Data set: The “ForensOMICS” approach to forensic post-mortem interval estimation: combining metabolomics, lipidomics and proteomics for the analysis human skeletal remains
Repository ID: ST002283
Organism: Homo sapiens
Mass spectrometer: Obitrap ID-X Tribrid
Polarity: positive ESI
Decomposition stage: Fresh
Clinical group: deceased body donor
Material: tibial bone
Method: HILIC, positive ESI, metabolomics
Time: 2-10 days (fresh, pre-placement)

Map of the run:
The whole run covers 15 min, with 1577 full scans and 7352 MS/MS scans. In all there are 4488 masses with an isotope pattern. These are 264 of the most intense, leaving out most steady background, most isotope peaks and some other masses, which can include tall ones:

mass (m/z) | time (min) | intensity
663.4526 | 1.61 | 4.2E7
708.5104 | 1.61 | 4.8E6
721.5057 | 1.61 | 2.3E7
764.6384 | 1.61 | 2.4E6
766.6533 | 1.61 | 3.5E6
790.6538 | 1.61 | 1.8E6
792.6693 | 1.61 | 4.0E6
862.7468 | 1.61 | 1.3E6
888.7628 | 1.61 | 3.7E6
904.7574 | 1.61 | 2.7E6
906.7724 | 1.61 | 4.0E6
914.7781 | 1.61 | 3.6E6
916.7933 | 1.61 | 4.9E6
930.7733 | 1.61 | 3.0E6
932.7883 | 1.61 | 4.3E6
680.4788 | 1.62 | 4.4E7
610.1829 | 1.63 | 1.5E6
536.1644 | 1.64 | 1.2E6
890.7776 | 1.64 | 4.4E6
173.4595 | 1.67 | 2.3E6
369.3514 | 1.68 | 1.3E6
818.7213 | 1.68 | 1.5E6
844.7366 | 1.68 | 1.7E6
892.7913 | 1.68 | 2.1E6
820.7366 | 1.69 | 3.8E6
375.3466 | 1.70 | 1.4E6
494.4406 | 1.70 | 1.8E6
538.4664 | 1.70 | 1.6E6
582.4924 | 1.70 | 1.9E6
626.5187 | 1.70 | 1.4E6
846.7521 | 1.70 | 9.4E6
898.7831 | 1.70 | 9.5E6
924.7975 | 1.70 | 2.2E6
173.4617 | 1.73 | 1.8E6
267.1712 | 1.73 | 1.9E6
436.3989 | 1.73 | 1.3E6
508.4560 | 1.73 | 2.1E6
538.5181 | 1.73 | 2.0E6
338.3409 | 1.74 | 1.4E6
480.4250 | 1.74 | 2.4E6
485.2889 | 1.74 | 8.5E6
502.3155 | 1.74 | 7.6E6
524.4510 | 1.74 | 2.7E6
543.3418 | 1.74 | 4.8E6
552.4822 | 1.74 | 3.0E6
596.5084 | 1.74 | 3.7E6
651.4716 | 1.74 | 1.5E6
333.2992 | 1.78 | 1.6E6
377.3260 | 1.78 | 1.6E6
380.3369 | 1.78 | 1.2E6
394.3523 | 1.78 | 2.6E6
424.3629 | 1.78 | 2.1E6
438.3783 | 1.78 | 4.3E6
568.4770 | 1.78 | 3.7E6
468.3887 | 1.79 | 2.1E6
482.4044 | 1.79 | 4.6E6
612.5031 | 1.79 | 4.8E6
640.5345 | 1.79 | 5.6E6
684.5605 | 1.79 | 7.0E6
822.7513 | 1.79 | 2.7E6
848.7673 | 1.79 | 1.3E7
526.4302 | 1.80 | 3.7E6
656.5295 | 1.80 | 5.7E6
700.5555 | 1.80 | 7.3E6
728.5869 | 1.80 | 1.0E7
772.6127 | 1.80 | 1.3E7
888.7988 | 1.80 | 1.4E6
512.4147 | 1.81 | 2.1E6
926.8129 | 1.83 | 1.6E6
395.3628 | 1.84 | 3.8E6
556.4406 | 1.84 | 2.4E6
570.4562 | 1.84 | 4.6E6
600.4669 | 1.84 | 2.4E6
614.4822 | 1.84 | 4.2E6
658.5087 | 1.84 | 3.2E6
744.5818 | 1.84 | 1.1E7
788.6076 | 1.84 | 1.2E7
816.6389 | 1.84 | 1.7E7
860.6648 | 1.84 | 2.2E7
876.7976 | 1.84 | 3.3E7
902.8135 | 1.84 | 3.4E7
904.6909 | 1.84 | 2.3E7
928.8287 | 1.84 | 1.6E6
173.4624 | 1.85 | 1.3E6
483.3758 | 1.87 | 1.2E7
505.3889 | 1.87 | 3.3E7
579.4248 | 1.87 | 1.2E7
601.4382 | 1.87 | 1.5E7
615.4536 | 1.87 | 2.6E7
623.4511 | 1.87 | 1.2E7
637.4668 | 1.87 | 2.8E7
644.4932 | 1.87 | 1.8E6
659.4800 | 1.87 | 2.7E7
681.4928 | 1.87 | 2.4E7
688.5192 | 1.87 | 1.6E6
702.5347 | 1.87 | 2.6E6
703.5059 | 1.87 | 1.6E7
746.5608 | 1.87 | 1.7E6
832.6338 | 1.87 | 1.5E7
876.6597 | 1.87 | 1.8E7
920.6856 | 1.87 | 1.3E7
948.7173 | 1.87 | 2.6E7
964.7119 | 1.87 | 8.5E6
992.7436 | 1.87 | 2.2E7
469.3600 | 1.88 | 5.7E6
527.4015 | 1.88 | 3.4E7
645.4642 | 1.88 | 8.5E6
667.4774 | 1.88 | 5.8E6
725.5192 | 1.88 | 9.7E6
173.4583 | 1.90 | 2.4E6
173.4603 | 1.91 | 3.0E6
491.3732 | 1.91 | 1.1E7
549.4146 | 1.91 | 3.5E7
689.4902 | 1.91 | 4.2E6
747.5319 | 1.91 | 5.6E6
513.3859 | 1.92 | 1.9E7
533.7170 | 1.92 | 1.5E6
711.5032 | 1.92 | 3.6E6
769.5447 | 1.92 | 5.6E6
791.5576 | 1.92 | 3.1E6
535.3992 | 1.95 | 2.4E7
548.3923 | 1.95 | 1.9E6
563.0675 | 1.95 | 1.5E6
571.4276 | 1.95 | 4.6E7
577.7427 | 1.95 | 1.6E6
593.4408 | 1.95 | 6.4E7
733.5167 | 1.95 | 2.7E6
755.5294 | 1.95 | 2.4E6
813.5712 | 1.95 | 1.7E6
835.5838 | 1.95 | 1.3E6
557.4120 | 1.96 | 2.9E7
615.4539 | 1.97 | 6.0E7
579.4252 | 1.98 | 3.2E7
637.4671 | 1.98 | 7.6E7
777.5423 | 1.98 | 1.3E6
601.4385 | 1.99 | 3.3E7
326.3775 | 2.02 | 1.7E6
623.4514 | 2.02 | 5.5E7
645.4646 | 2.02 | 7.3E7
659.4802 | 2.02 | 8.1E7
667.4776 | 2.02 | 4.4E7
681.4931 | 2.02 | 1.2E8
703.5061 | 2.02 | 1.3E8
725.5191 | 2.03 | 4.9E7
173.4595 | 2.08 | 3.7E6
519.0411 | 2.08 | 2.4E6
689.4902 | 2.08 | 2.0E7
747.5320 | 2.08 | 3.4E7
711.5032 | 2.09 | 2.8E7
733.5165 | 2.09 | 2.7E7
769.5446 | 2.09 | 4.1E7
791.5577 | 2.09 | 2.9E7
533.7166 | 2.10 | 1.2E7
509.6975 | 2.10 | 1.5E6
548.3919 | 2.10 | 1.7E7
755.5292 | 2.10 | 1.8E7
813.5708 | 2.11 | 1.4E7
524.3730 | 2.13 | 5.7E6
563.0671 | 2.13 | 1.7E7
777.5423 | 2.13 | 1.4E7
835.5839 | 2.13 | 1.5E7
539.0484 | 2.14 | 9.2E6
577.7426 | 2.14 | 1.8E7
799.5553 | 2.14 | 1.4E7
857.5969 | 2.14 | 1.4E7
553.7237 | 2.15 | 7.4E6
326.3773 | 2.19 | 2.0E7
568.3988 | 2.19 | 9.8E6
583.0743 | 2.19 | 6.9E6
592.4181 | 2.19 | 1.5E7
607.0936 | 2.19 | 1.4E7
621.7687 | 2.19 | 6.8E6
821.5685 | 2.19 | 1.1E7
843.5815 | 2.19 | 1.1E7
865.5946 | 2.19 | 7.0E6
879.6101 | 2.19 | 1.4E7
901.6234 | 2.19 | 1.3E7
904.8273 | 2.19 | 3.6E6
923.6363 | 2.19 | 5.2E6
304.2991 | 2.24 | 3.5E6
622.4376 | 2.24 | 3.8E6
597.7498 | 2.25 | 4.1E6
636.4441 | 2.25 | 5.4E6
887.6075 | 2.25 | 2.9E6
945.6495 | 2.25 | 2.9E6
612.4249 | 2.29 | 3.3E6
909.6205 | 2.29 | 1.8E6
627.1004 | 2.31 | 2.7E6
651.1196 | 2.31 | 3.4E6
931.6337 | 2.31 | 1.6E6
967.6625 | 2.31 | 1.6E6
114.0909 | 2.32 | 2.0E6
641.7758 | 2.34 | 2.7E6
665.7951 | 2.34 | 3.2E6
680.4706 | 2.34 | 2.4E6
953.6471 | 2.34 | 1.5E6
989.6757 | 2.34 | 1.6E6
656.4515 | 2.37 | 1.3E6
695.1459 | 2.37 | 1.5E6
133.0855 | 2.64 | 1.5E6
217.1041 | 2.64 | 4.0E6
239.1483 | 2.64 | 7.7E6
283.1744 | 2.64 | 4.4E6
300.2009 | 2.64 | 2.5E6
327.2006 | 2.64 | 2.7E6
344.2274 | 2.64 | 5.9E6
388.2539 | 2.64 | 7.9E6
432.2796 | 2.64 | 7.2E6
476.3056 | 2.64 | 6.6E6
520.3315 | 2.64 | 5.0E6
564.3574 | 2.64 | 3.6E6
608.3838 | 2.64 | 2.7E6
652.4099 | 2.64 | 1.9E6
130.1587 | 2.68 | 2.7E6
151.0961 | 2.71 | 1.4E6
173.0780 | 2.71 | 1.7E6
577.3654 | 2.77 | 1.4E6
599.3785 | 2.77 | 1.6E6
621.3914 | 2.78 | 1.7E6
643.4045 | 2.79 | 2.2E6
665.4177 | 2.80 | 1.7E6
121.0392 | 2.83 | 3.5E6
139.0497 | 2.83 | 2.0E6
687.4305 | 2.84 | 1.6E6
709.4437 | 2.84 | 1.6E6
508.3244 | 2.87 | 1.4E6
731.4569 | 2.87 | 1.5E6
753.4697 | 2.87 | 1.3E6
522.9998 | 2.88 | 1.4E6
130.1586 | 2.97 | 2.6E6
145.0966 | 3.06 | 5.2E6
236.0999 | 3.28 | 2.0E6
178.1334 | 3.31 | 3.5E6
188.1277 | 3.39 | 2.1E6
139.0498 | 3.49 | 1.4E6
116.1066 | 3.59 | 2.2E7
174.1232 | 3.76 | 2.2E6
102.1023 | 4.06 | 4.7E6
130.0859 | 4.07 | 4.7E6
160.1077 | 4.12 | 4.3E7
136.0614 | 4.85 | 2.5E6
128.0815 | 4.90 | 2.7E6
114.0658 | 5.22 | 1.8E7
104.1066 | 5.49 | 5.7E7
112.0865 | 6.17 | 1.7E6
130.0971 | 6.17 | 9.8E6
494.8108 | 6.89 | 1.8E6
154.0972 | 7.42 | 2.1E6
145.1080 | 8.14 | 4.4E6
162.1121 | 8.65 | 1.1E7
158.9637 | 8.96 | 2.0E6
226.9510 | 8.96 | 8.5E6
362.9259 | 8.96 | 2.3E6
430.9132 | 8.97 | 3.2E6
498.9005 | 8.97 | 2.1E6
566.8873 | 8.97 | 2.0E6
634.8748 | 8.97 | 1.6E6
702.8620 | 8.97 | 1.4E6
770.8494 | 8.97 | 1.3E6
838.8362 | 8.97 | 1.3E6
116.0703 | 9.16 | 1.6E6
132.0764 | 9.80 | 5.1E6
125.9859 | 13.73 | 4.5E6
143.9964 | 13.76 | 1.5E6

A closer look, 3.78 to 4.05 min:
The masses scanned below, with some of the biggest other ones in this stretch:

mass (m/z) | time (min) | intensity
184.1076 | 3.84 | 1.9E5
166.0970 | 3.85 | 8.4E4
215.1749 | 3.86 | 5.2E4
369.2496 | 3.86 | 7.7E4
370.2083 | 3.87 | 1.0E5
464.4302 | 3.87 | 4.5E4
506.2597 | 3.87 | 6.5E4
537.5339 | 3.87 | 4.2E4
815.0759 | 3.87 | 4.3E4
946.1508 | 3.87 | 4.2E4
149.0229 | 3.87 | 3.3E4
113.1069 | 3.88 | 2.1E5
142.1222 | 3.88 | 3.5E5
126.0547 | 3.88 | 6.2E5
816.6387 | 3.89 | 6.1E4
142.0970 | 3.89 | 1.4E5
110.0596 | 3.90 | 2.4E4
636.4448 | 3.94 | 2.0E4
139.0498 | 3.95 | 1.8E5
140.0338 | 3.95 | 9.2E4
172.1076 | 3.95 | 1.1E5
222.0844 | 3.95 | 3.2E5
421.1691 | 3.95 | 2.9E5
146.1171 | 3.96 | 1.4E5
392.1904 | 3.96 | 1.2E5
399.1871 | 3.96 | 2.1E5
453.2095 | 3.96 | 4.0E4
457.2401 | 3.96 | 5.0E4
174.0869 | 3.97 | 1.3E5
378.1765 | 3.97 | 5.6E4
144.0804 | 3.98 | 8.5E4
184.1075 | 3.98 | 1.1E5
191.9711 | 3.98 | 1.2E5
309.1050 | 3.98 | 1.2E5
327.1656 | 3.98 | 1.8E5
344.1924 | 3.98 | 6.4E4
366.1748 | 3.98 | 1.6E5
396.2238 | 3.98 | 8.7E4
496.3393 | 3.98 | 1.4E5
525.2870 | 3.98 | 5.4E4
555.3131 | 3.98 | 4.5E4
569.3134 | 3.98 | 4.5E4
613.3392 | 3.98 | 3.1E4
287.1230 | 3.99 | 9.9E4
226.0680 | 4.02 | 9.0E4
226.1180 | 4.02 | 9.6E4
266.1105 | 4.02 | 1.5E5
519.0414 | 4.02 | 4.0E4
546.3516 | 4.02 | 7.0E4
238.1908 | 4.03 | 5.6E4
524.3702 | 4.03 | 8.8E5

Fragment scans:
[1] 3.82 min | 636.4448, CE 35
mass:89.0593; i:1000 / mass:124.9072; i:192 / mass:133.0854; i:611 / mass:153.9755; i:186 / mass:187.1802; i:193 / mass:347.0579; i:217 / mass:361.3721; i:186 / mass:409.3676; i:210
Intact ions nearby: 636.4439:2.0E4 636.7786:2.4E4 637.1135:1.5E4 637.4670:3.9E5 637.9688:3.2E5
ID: Formula: undetermined. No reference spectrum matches. The spectrum may be mixed.

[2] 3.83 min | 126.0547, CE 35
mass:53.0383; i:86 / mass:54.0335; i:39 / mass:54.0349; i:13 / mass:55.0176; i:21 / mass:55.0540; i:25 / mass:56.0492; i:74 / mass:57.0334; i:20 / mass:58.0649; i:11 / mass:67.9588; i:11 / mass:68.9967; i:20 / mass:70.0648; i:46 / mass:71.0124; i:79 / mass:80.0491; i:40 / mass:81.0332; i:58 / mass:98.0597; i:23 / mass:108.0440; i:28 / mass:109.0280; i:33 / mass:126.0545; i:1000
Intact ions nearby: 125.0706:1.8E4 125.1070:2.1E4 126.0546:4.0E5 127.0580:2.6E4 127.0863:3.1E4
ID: Peaks explained: 71.0124 C3H3O2+, 53.0383 C4H5+. Ion formula C6H8NO2+; adduct and structure open. (p = 1.00)

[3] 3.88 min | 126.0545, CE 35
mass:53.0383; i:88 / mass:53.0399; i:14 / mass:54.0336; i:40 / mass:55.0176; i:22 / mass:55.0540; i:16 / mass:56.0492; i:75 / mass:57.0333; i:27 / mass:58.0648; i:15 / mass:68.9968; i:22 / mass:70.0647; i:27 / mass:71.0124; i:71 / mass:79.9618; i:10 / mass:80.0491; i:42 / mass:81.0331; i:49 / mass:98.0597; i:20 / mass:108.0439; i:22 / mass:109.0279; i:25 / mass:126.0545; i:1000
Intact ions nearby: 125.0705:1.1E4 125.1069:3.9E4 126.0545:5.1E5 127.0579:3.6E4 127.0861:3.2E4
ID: Assigned product ions: 81.0331 C5H5O+, 71.0124 C3H3O2+, 56.0492 C3H6N+, 53.0383 C4H5+. Ion formula C6H8NO2+; adduct and structure open. (p = 1.00)

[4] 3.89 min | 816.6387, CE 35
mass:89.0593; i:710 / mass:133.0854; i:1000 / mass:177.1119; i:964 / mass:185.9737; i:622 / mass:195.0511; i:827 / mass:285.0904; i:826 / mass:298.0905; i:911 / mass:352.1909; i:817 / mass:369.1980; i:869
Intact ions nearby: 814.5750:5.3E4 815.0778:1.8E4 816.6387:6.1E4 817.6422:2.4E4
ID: Fragment formulas: 177.1119 C8H17O4+, 133.0854 C6H13O3+. Tentative composition C42H90NO13+. (p = 0.72)

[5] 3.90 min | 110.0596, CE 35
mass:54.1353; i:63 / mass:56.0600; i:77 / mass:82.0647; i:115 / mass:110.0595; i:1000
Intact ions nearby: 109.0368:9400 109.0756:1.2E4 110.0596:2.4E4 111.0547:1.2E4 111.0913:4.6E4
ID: Losses from the precursor: CO to 82.0647. Ion formula C6H8NO+; adduct and structure open.

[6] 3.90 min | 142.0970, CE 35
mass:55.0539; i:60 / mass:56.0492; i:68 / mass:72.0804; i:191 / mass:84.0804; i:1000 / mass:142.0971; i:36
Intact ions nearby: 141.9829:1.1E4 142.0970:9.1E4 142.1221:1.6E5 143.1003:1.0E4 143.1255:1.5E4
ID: Peaks explained: 84.0804 C5H10N+, 72.0804 C4H10N+. Likely formula C6H11N3O ([M+H]+, ion C6H12N3O+). (p = 0.88) The spectrum may be mixed.
Structure candidates for C6H11N3O [M+H]+, most likely first:
- 2-amino-4-propan-2-yl-1,4-dihydroimidazol-5-one, CC(C)C1N=C(N)NC1=O, p=0.04
- 2-amino-4-propyl-1,4-dihydroimidazol-5-one, CCCC1N=C(N)NC1=O, p=0.03
- 4-amino-5-ethyl-5-methyl-1H-imidazol-2-one, CCC1(C)NC(=O)N=C1N, p=0.03
- 2-amino-4-ethyl-4-methyl-1H-imidazol-5-one, CCC1(C)N=C(N)NC1=O, p=0.03
- not listed, p=0.87

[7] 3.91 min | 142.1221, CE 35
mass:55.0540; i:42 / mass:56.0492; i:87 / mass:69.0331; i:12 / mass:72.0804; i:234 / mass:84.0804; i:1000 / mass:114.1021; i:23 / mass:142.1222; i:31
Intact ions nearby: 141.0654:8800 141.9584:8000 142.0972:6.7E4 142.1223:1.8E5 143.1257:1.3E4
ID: Peaks explained: 84.0804 C5H10N+, 72.0804 C4H10N+, 56.0492 C3H6N+, 55.0540 C4H7+. Ion formula C8H16NO+; adduct and structure open. (p = 1.00)

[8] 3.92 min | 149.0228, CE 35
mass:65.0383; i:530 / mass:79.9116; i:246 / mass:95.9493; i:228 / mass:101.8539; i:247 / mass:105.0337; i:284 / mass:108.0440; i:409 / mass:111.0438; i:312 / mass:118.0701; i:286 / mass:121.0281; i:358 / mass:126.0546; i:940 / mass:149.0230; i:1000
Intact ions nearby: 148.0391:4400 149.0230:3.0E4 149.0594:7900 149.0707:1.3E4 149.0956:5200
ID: Losses from the precursor: CO to 121.0281, CO2 to 105.0337. Ion formula C8H5O3+; adduct and structure open. A better scan would help confirm this.

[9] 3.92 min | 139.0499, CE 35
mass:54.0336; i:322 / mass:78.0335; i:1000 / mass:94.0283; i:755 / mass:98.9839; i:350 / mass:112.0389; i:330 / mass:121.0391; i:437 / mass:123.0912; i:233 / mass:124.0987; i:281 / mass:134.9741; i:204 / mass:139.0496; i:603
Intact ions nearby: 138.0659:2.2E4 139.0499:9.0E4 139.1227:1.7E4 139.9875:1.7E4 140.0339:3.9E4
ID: Fragments: 121.0391 C6H5N2O+, 112.0389 C5H6NO2+, 94.0283 C5H4NO+, 78.0335 C5H4N+. Likely formula C6H6N2O2 ([M+H]+, ion C6H7N2O2+). (p = 0.94).
Structure candidates for C6H6N2O2 [M+H]+, most likely first:
- 6-oxo-1H-pyridine-3-carboxamide, NC(=O)c1ccc(=O)[nH]c1, p=0.21
- 6-amino-4-oxo-1H-pyridine-3-carbaldehyde, Nc1cc(=O)c(C=O)c[nH]1, p=0.04
- 5H-1,3-diazepine-6-carboxylic acid, O=C(O)C1=CN=CN=CC1, p=0.04
- not listed, p=0.71

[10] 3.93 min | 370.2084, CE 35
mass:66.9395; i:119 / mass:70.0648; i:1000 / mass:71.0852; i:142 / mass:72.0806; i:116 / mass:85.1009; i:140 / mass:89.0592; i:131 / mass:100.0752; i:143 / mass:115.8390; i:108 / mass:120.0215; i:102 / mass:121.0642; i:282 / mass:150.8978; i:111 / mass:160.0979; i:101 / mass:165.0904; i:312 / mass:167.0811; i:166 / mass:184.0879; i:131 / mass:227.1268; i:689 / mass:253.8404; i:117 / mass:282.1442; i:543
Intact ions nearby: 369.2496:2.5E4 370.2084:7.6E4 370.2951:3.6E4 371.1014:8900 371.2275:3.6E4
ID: Formula: undetermined. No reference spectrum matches.

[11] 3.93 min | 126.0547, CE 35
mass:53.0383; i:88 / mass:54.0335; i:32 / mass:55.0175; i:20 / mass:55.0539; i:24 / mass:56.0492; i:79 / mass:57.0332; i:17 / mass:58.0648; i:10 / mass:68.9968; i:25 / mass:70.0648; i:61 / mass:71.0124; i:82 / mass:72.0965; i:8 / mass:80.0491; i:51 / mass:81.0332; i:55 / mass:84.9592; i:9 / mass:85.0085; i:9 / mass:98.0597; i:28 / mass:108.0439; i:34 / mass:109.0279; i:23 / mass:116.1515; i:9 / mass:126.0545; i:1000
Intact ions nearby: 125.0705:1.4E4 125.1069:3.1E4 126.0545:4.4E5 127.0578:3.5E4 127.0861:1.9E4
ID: Peaks explained: 71.0124 C3H3O2+, 53.0383 C4H5+. Ion formula C6H8NO2+; adduct and structure open. (p = 1.00)

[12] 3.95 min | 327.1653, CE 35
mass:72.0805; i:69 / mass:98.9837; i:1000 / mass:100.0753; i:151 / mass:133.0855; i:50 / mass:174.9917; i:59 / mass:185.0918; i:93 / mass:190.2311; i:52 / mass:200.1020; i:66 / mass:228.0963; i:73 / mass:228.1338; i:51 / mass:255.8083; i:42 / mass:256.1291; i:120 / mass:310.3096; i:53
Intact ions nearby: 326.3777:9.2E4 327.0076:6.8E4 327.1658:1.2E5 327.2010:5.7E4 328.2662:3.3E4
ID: Tentative composition C14H23N4O5+. This ion alone may not settle the call. Some main peaks are unassigned, so the spectrum may be mixed. The spectrum may be mixed.

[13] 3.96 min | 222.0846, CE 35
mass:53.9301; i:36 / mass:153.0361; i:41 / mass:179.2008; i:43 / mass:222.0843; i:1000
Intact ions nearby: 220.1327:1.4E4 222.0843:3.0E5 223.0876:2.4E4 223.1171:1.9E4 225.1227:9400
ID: Ion formula C8H13N3NaO3+; adduct and structure open. This ion alone may not settle the call.

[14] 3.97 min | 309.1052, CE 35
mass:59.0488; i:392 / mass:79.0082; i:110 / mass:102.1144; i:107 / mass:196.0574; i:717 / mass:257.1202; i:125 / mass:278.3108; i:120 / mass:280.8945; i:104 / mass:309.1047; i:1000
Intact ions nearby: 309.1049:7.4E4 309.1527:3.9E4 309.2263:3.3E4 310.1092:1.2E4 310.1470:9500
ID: Tentative composition C12H18N2NaO6+. This ion alone may not settle the call. (p = 0.69)

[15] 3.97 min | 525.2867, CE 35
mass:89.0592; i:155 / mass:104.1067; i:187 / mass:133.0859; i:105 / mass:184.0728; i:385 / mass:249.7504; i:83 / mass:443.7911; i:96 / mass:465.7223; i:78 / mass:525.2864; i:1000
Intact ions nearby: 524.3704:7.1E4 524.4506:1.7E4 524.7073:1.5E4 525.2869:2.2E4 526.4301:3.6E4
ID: Formula: undetermined. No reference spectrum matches. The spectrum may be mixed.

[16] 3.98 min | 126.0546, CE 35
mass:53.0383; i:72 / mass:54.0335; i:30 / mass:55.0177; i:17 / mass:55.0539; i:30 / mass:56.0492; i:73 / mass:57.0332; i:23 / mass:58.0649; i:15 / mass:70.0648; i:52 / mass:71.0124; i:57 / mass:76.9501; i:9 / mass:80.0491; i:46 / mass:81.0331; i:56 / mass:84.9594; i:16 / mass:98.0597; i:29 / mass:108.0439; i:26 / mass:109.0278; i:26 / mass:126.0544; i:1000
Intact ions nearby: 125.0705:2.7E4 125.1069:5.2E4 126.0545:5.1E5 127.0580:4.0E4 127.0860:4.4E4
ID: Assigned product ions: 81.0331 C5H5O+, 80.0491 C5H6N+, 71.0124 C3H3O2+, 70.0648 C4H8N+, 56.0492 C3H6N+, 53.0383 C4H5+. Ion formula C6H8NO2+; adduct and structure open. (p = 1.00)

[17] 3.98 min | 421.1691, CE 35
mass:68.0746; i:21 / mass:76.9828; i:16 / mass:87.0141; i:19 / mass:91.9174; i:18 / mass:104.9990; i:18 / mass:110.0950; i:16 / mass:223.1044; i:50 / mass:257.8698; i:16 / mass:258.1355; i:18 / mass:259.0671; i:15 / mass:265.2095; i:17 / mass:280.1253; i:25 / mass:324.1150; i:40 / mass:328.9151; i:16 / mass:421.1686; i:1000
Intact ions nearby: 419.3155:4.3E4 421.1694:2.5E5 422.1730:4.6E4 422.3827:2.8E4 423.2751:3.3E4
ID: Likely formula C17H26N4O7 ([M+Na]+, ion C17H26N4NaO7+). This ion alone may not settle the call. (p = 0.77)

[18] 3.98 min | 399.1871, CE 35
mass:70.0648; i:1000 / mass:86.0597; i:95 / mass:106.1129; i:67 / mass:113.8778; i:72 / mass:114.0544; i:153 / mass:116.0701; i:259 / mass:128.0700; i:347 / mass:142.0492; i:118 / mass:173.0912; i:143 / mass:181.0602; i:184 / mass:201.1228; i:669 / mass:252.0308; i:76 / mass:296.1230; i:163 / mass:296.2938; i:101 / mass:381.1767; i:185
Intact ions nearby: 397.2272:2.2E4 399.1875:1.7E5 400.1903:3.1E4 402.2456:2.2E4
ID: Comes out with scan 17, and the two masses fit one molecule, C17H26N4O7, as [M+Na]+ there and [M+H]+ here. That would make the ion C17H27N4O7+.

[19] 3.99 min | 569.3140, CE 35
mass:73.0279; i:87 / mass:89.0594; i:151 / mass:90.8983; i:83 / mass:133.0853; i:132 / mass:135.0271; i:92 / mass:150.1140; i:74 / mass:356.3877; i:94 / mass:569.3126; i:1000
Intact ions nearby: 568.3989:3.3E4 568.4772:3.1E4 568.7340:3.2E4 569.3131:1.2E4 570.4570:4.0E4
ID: [M+Na]+ of C24H50O13, probably dodecaethylene glycol, OCCOCCOCCOCCOCCOCCOCCOCCOCCOCCOCCOCCO. A better scan would help confirm this. (p = 0.78) The spectrum may be mixed.
Structure candidates for C24H50O13 [M+Na]+, most likely first:
- dodecaethylene glycol, OCCOCCOCCOCCOCCOCCOCCOCCOCCOCCOCCOCCO, p=0.78
- not listed, p=0.22

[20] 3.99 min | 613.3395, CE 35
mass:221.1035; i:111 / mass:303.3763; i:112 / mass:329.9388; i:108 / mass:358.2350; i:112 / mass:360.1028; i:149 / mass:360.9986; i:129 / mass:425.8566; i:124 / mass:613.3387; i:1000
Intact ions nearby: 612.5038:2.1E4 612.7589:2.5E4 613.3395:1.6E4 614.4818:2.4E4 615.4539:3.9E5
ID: Tentative composition C26H54NaO14+. A better scan would help confirm this. The spectrum may be mixed.

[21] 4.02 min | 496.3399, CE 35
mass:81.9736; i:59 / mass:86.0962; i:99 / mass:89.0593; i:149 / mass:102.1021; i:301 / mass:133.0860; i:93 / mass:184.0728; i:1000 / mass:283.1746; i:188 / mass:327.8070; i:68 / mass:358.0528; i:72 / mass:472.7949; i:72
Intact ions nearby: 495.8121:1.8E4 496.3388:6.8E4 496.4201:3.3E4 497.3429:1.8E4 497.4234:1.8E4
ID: Fragment formulas: 184.0728 C5H15NO4P+, 86.0962 C5H12N+. Ion formula C24H51NO7P+; adduct and structure open. (p = 1.00)

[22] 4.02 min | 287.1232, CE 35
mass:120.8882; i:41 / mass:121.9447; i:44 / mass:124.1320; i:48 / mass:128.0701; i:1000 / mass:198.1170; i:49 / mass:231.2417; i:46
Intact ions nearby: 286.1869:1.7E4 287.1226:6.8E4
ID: Tentative composition C12H19N2O6+. (p = 0.71)

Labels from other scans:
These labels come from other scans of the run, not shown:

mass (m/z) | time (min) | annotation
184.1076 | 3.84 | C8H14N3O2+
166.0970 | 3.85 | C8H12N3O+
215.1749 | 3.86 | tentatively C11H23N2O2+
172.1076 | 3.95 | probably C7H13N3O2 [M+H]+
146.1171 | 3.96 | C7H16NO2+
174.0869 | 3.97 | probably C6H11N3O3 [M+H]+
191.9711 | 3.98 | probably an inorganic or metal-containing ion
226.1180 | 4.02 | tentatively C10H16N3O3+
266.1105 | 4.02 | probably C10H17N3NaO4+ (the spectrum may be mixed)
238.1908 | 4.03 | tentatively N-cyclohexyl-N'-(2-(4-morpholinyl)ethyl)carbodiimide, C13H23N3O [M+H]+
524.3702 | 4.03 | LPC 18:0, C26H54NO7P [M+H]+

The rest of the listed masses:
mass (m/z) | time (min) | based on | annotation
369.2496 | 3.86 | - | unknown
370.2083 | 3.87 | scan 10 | unknown
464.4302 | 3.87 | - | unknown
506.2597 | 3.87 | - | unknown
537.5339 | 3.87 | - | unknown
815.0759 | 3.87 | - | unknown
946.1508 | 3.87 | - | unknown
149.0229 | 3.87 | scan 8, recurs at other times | probably C8H5O3+ (perhaps background, or a peak's tail)
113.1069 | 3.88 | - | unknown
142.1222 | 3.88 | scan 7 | C8H16NO+
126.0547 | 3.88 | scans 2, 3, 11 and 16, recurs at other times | C6H8NO2+ (perhaps background, or a peak's tail)
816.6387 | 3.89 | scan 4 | tentatively C42H90NO13+
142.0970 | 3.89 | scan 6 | probably C6H11N3O [M+H]+ (the spectrum may be mixed)
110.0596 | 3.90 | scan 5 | probably C6H8NO+
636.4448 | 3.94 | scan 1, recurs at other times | unknown (perhaps background, or a peak's tail)
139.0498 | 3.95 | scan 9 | probably C6H6N2O2 [M+H]+
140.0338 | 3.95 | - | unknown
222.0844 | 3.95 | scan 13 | probably C8H13N3NaO3+
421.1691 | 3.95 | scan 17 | probably C17H26N4O7 [M+Na]+
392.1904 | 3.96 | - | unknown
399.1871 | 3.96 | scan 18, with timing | probably [M+H]+ of the molecule that gives 421.1691 (C17H26N4O7)
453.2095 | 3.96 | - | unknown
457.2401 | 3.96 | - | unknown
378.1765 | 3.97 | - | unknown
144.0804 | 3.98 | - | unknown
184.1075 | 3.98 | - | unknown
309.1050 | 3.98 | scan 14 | tentatively C12H18N2NaO6+
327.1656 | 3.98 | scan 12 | tentatively C14H23N4O5+ (the spectrum may be mixed)
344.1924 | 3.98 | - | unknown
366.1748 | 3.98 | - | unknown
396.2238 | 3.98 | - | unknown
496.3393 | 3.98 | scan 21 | C24H51NO7P+
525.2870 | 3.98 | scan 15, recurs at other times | unknown (perhaps background, or a peak's tail)
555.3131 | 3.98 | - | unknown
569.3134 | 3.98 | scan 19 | likely dodecaethylene glycol, C24H50O13 [M+Na]+ (the spectrum may be mixed), usually a lab contaminant
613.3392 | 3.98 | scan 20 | tentatively C26H54NaO14+ (the spectrum may be mixed)
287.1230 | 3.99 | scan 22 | tentatively C12H19N2O6+
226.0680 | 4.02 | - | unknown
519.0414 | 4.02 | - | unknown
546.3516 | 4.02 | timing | probably [M+Na]+ of the molecule that gives 524.3702 (LPC 18:0)

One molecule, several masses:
- At 3.95 min, 2 masses probably come from one molecule, C17H26N4O7: 421.1691 [M+Na]+ and 399.1871 [M+H]+.
- At 4.03 min, 2 masses probably come from one molecule, LPC 18:0 (C26H54NO7P): 524.3702 [M+H]+ and 546.3516 [M+Na]+.